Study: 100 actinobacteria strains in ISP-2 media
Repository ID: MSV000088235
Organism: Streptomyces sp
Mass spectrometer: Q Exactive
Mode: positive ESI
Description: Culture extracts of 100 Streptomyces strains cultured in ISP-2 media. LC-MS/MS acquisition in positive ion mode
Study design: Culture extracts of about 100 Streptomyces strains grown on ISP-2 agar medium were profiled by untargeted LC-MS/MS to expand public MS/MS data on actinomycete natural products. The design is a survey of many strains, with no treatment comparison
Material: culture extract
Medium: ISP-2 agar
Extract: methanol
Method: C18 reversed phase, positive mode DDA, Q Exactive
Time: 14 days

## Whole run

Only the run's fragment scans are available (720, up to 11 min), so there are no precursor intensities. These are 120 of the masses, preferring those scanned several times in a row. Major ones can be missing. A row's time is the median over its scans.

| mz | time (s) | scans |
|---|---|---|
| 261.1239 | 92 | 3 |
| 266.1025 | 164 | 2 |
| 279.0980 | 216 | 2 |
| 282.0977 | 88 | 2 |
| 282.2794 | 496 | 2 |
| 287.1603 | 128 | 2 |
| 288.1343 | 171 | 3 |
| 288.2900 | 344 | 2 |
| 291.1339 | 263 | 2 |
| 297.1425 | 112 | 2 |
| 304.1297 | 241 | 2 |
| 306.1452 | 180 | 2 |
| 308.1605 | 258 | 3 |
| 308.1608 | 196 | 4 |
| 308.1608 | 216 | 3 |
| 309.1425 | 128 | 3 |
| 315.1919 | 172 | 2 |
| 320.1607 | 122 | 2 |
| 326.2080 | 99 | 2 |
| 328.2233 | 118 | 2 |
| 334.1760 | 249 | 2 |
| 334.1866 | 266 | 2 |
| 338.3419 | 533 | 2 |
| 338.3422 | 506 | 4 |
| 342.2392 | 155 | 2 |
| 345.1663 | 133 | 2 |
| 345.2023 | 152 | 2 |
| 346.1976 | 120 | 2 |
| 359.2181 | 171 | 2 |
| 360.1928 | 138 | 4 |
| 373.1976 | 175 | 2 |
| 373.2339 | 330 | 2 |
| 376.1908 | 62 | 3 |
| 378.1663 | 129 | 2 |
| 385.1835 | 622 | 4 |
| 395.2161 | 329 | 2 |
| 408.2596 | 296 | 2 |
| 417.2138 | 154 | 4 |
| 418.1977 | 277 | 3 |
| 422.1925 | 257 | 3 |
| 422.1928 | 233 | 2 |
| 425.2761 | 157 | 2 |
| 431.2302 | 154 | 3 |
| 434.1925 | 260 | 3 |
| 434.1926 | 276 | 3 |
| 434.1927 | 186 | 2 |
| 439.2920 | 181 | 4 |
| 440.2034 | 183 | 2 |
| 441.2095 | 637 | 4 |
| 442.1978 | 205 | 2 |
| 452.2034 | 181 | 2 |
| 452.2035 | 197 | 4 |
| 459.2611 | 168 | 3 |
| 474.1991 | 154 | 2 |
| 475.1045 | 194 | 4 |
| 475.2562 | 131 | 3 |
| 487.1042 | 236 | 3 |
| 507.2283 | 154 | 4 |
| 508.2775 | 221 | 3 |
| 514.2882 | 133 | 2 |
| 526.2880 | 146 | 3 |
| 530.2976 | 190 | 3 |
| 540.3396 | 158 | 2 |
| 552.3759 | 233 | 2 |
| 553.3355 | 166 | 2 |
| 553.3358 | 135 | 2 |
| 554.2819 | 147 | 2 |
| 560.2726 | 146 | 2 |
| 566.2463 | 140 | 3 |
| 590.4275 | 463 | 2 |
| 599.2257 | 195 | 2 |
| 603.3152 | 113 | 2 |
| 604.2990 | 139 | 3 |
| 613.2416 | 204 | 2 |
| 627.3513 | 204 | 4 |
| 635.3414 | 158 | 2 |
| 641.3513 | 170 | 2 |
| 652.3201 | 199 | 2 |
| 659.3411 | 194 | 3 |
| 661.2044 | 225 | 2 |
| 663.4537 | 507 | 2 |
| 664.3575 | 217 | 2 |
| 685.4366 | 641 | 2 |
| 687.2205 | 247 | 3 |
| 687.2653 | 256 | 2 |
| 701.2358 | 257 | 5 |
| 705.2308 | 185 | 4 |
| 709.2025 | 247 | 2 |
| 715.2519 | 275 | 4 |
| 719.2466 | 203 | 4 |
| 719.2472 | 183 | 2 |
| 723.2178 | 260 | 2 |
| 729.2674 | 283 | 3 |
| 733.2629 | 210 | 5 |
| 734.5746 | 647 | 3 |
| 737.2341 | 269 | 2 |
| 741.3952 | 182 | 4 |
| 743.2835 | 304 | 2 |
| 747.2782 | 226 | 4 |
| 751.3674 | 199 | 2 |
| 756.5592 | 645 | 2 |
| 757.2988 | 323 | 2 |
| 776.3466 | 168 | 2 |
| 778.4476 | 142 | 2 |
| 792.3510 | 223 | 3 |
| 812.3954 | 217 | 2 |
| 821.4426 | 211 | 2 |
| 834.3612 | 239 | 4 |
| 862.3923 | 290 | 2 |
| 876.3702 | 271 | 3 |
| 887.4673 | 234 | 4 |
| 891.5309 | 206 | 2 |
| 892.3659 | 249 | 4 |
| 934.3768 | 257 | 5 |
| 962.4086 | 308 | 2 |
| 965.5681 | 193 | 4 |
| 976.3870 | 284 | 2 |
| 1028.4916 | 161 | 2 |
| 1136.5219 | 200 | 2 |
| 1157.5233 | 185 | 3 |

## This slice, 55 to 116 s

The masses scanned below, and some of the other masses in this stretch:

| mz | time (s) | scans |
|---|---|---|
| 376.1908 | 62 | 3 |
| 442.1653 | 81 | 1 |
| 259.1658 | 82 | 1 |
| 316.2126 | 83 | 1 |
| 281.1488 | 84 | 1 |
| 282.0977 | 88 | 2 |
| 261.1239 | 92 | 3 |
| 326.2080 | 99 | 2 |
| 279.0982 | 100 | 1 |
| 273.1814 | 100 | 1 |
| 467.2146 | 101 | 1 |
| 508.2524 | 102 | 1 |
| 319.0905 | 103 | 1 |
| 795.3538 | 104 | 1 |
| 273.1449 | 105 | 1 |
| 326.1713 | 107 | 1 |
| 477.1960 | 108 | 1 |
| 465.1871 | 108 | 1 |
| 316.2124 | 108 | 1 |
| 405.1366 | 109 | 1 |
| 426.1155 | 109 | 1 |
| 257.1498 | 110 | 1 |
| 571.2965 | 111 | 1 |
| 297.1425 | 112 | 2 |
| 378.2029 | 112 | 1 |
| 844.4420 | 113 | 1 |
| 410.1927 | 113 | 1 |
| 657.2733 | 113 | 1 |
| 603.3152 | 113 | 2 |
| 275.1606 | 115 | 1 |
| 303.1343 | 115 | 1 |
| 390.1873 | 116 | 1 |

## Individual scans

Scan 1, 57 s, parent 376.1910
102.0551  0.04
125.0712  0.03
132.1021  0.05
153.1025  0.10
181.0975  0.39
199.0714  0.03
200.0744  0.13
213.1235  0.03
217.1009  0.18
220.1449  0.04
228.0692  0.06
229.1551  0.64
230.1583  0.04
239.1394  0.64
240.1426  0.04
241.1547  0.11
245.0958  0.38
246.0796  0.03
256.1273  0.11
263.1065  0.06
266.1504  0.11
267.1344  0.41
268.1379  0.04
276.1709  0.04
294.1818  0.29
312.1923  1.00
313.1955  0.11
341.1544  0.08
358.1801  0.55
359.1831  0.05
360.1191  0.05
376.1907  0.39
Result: C16H30N3O5S+; most likely C16H29N3O5S as [M+H]+. No structure assigned. Confidence 0.87.
Peak formulas, by exact mass: 132.1021 = C6H14NO2+; 153.1025 = C8H13N2O+; 181.0975 = C9H13N2O2+; 200.0744 = C9H14NO2S+; 217.1009 = C9H17N2O2S+; 220.1449 = C12H18N3O+; 228.0692 = C10H14NO3S+; 229.1551 = C11H21N2O3+; 239.1394 = C12H19N2O3+; 241.1547 = C12H21N2O3+; 245.0958 = C10H17N2O3S+; 263.1065 = C10H19N2O4S+; 266.1504 = C13H20N3O3+; 267.1344 = C13H19N2O4+; 294.1818 = C15H24N3O3+; 312.1923 = C15H26N3O4+; 341.1544 = C16H25N2O4S+; 358.1801 = C16H28N3O4S+; 376.1907 = precursor

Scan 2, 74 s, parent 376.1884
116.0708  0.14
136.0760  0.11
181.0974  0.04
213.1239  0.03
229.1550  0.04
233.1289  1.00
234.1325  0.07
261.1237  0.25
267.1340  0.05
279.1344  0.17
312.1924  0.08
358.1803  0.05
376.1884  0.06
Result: Likely Pro-Tyr-Pro, O=C(NC(Cc1ccc(O)cc1)C(=O)N1CCCC1C(=O)O)C1CCCN1 or a close isomer (C19H25N3O5, [M+H]+). Confidence 0.72.
Peak formulas, by exact mass: 116.0708 = C5H10NO2+; 136.0760 = C8H10NO+; 229.1550 = C11H21N2O3+; 233.1289 = C13H17N2O2+; 261.1237 = C14H17N2O3+; 267.1340 = C13H19N2O4+; 279.1344 = C14H19N2O4+; 376.1884 = precursor

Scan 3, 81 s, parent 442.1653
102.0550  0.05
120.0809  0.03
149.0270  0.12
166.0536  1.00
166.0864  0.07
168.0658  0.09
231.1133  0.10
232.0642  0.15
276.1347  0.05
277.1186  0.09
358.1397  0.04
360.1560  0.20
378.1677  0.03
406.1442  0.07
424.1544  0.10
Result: C19H28N3O7S+; most likely C19H27N3O7S as [M+H]+. No structure assigned. Confidence 0.99. Likely class: Carboxylic acids and derivatives.
Peak formulas, by exact mass: 102.0550 = C4H8NO2+; 149.0270 = C5H9O3S+; 166.0536 = C5H12NO3S+; 166.0864 = C9H12NO2+; 168.0658 = C8H10NO3+; 231.1133 = C13H15N2O2+; 232.0642 = C9H14NO4S+; 276.1347 = C14H18N3O3+; 277.1186 = C14H17N2O4+; 360.1560 = C18H22N3O5+; 406.1442 = C19H24N3O5S+; 424.1544 = C19H26N3O6S+

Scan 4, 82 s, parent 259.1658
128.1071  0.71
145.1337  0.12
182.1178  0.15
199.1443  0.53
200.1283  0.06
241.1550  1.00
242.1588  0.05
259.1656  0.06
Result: C12H23N2O4+; most likely C12H22N2O4 as [M+H]+. No structure assigned. Confidence 0.98.
Peak formulas, by exact mass: 128.1071 = C7H14NO+; 145.1337 = C7H17N2O+; 182.1178 = C10H16NO2+; 199.1443 = C10H19N2O2+; 200.1283 = C10H18NO3+; 241.1550 = C12H21N2O3+; 259.1656 = precursor
Possible structures for C12H22N2O4 [M+H]+ (probability): 0.17 CC(=O)NCCCCCNC(=O)CCCC(=O)O (in silico); 0.83 not listed

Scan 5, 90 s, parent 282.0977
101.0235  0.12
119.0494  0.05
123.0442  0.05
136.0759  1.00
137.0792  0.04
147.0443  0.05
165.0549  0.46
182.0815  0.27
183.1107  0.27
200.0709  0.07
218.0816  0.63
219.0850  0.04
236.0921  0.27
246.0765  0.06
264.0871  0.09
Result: Likely O=C(O)CCC(=O)NC(Cc1ccc(O)cc1)C(=O)O (C13H15NO6, [M+H]+). Confidence 0.74.
Peak formulas, by exact mass: 101.0235 = C4H5O3+ (piece *C(=O)CCC(=O)O); 119.0494 = C8H7O+; 123.0442 = C7H7O2+; 136.0759 = C8H10NO+ tyrosine immonium; 147.0443 = C9H7O2+; 165.0549 = C9H9O3+ (piece *C(Cc1ccc(O)cc1)C(=O)O); 182.0815 = C9H12NO3+ (piece *NC(Cc1ccc(O)cc1)C(=O)O); 200.0709 = C12H10NO2+; 218.0816 = C12H12NO3+; 236.0921 = C12H14NO4+; 246.0765 = C13H12NO4+; 264.0871 = C13H14NO5+
Possible structures for C13H15NO6 [M+H]+ (probability): 0.74 O=C(O)CCC(=O)NC(Cc1ccc(O)cc1)C(=O)O; 0.26 not listed

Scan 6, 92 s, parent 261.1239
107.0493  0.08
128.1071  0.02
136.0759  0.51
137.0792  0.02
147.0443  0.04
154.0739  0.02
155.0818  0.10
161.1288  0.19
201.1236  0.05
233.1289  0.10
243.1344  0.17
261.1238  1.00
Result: cyclo(tyrosyl-prolyl), O=C1NC(Cc2ccc(O)cc2)C(=O)N2CCCC12 or a close isomer (C14H16N2O3, [M+H]+). Confidence 0.92. Likely class: Carboxylic acids and derivatives.
Peak formulas, by exact mass: 107.0493 = C7H7O+; 136.0759 = C8H10NO+; 147.0443 = C9H7O2+; 155.0818 = C7H11N2O2+; 233.1289 = C13H17N2O2+; 261.1238 = precursor
Possible structures for C14H16N2O3 [M+H]+ (probability): 0.47 cyclo(tyrosyl-prolyl), O=C1NC(Cc2ccc(O)cc2)C(=O)N2CCCC12; 0.53 not listed

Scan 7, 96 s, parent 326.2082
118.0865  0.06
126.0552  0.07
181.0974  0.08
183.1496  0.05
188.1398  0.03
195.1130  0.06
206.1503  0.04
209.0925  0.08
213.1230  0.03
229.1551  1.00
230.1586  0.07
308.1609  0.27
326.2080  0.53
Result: C16H28N3O4+; most likely C16H27N3O4 as [M+H]+. No structure assigned. Confidence 0.97. Likely class: Polypeptides.
Peak formulas, by exact mass: 118.0865 = C5H12NO2+; 126.0552 = C6H8NO2+; 181.0974 = C9H13N2O2+; 183.1496 = C10H19N2O+; 195.1130 = C10H15N2O2+; 209.0925 = C10H13N2O3+; 229.1551 = C11H21N2O3+; 326.2080 = precursor
Possible structures for C16H27N3O4 [M+H]+ (probability): 0.20 Pro-Pro-Ile, CCC(C)C(NC(=O)C1CCCN1C(=O)C1CCCN1)C(=O)O; 0.08 Pro-Pro-Leu, CC(C)CC(NC(=O)C1CCCN1C(=O)C1CCCN1)C(=O)O; 0.72 not listed

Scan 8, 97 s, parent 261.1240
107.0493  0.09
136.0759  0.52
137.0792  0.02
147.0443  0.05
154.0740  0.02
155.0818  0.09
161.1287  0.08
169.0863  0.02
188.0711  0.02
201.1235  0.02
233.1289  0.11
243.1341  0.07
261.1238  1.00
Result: Likely cyclo(tyrosyl-prolyl), O=C1NC(Cc2ccc(O)cc2)C(=O)N2CCCC12 or a close isomer (C14H16N2O3, [M+H]+). Confidence 0.81. Likely class: Carboxylic acids and derivatives.
Peak formulas, by exact mass: 107.0493 = C7H7O+; 136.0759 = C8H10NO+; 147.0443 = C9H7O2+; 155.0818 = C7H11N2O2+; 169.0863 = C9H13O3+; 188.0711 = C11H10NO2+; 233.1289 = C13H17N2O2+; 261.1238 = precursor

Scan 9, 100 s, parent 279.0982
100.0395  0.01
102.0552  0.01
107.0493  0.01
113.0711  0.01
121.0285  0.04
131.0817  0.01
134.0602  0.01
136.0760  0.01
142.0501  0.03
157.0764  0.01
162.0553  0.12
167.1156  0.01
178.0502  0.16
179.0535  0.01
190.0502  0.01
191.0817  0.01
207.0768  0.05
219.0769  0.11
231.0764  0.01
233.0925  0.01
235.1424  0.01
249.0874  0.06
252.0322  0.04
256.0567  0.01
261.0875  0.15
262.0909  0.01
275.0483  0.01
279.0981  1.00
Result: C13H15N2O5+; most likely C13H14N2O5 as [M+H]+. No structure assigned. Confidence 0.75.
Peak formulas, by exact mass: 100.0395 = C4H6NO2+; 102.0552 = C4H8NO2+; 113.0711 = C5H9N2O+; 121.0285 = C7H5O2+; 131.0817 = C5H11N2O2+; 134.0602 = C8H8NO+; 136.0760 = C8H10NO+; 142.0501 = C6H8NO3+; 162.0553 = C9H8NO2+; 178.0502 = C9H8NO3+; 190.0502 = C10H8NO3+; 191.0817 = C10H11N2O2+; 207.0768 = C10H11N2O3+; 219.0769 = C11H11N2O3+; 231.0764 = C12H11N2O3+; 233.0925 = C12H13N2O3+; 249.0874 = C12H13N2O4+; 261.0875 = C13H13N2O4+; 279.0981 = precursor

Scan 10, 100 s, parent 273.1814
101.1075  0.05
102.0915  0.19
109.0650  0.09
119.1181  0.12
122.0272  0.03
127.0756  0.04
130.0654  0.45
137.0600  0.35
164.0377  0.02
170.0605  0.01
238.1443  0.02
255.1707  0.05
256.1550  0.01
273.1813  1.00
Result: Ion formula probably C13H25N2O4+. Confidence 0.81.
Peak formulas, by exact mass: 101.1075 = C5H13N2+; 102.0915 = C5H12NO+; 109.0650 = C7H9O+; 119.1181 = C5H15N2O+; 127.0756 = C7H11O2+; 130.0654 = C9H8N+; 137.0600 = C8H9O2+; 238.1443 = C13H20NO3+; 255.1707 = C13H23N2O3+; 273.1813 = precursor

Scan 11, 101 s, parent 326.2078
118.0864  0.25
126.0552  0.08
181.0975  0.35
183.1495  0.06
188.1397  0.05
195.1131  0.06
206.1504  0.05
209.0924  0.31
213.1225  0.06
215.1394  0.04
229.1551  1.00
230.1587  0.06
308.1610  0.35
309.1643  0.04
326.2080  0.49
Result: C16H28N3O4+; most likely C16H27N3O4 as [M+H]+. No structure assigned. Confidence 0.97.
Peak formulas, by exact mass: 118.0864 = C5H12NO2+; 126.0552 = C6H8NO2+; 181.0975 = C9H13N2O2+; 183.1495 = C10H19N2O+; 188.1397 = C8H18N3O2+; 195.1131 = C10H15N2O2+; 206.1504 = C8H20N3O3+; 209.0924 = C10H13N2O3+; 213.1225 = C10H17N2O3+; 229.1551 = C11H21N2O3+; 326.2080 = precursor
Possible structures for C16H27N3O4 [M+H]+ (probability): 0.20 Pro-Pro-Ile, CCC(C)C(NC(=O)C1CCCN1C(=O)C1CCCN1)C(=O)O; 0.08 Pro-Pro-Leu, CC(C)CC(NC(=O)C1CCCN1C(=O)C1CCCN1)C(=O)O; 0.72 not listed

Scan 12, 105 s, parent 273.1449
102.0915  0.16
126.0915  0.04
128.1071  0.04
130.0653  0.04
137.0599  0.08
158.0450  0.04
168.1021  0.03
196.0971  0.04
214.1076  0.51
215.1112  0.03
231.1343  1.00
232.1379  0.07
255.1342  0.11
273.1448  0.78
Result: Ion formula probably C12H21N2O5+. Confidence 0.68.
Peak formulas, by exact mass: 102.0915 = C5H12NO+; 126.0915 = C7H12NO+; 137.0599 = C8H9O2+; 158.0450 = C6H8NO4+; 214.1076 = C10H16NO4+; 231.1343 = C10H19N2O4+; 255.1342 = C12H19N2O4+; 273.1448 = precursor

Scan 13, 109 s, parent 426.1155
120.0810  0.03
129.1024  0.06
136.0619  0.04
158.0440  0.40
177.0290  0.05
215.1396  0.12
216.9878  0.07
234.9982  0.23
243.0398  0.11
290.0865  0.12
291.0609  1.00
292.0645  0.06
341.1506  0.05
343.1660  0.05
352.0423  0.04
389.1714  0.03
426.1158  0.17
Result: The ion is C14H22N5NaO7P+.

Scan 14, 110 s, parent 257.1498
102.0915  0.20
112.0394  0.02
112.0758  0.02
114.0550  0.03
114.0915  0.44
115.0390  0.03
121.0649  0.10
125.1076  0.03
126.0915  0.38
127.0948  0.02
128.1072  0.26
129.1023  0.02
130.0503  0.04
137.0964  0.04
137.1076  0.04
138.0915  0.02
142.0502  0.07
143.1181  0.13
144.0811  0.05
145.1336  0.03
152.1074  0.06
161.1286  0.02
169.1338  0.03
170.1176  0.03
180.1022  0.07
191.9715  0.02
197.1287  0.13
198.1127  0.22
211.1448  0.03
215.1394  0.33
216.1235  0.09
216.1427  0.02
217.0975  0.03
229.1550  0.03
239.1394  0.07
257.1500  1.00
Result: Ion formula probably C12H21N2O4+. Confidence 0.81.
Peak formulas, by exact mass: 102.0915 = C5H12NO+; 112.0394 = C5H6NO2+; 112.0758 = C6H10NO+; 114.0550 = C5H8NO2+; 114.0915 = C6H12NO+; 115.0390 = C5H7O3+; 121.0649 = C8H9O+; 125.1076 = C7H13N2+; 126.0915 = C7H12NO+; 128.1072 = C7H14NO+; 130.0503 = C5H8NO3+; 137.0964 = C9H13O+; 137.1076 = C8H13N2+; 138.0915 = C8H12NO+; 142.0502 = C6H8NO3+; 143.1181 = C7H15N2O+; 144.0811 = C10H10N+; 145.1336 = C7H17N2O+; 152.1074 = C9H14NO+; 161.1286 = C7H17N2O2+; 169.1338 = C9H17N2O+; 170.1176 = C9H16NO2+; 180.1022 = C10H14NO2+; 197.1287 = C10H17N2O2+; 198.1127 = C10H16NO3+; 211.1448 = C11H19N2O2+; 215.1394 = C10H19N2O3+; 216.1235 = C10H18NO4+; 229.1550 = C11H21N2O3+; 239.1394 = C12H19N2O3+; 257.1500 = precursor

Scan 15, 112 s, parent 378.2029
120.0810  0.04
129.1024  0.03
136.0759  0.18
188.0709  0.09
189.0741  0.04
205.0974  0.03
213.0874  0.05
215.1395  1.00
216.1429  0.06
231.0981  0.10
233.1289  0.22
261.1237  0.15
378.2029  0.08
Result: Likely Tyr-Pro-Val, CC(C)C(NC(=O)C1CCCN1C(=O)C(N)Cc1ccc(O)cc1)C(=O)O or a close isomer (C19H27N3O5, [M+H]+). Confidence 0.72.
Peak formulas, by exact mass: 136.0759 = C8H10NO+; 188.0709 = C11H10NO2+; 213.0874 = C9H13N2O4+; 215.1395 = C10H19N2O3+; 231.0981 = C9H15N2O5+; 233.1289 = C13H17N2O2+; 261.1237 = C14H17N2O3+; 378.2029 = precursor

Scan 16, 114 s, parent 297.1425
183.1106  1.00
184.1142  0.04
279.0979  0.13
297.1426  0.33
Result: Ion formula probably C12H22N2NaO5+. This ion alone may not settle the call. Confidence 0.82.
Peak formulas, by exact mass: 183.1106 = C7H16N2NaO2+; 297.1426 = precursor

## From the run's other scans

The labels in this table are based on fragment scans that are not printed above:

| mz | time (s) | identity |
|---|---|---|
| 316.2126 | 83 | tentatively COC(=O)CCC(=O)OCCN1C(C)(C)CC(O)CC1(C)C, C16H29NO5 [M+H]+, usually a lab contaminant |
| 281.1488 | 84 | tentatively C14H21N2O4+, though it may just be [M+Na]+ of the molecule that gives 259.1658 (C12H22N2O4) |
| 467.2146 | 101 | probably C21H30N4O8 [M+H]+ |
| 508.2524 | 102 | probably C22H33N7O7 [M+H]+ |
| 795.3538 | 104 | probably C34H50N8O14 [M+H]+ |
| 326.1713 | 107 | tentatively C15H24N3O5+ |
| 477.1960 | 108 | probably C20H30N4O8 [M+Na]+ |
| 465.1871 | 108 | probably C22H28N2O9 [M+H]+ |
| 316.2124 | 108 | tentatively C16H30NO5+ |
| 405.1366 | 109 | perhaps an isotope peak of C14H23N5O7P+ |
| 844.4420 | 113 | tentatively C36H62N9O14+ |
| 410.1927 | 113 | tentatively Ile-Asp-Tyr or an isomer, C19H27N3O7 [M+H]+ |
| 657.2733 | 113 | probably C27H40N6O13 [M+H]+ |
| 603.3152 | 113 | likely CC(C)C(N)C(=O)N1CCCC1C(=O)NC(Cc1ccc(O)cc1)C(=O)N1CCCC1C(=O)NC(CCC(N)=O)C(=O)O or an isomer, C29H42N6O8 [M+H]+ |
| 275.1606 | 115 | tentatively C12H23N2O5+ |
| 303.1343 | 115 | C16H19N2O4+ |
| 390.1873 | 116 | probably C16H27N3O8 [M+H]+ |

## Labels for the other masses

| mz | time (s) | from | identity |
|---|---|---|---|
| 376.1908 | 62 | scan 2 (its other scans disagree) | likely Pro-Tyr-Pro or an isomer, C19H25N3O5 [M+H]+ |
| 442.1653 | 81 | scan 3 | probably C19H27N3O7S [M+H]+ |
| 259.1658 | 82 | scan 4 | probably C12H22N2O4 [M+H]+ |
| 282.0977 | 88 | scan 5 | likely O=C(O)CCC(=O)NC(Cc1ccc(O)cc1)C(=O)O, C13H15NO6 [M+H]+ |
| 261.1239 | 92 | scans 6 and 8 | cyclo(tyrosyl-prolyl) or an isomer, C14H16N2O3 [M+H]+ |
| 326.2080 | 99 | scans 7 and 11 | probably C16H27N3O4 [M+H]+ |
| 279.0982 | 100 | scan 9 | probably C13H14N2O5 [M+H]+ |
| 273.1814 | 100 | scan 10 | tentatively C13H25N2O4+ |
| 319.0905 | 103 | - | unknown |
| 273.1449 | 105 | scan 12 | tentatively C12H21N2O5+ |
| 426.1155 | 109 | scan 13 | probably C14H22N5NaO7P+ |
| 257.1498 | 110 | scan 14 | tentatively C12H21N2O4+ |
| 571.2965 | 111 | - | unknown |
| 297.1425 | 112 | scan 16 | tentatively C12H22N2NaO5+ |
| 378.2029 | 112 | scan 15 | likely Tyr-Pro-Val or an isomer, C19H27N3O5 [M+H]+ |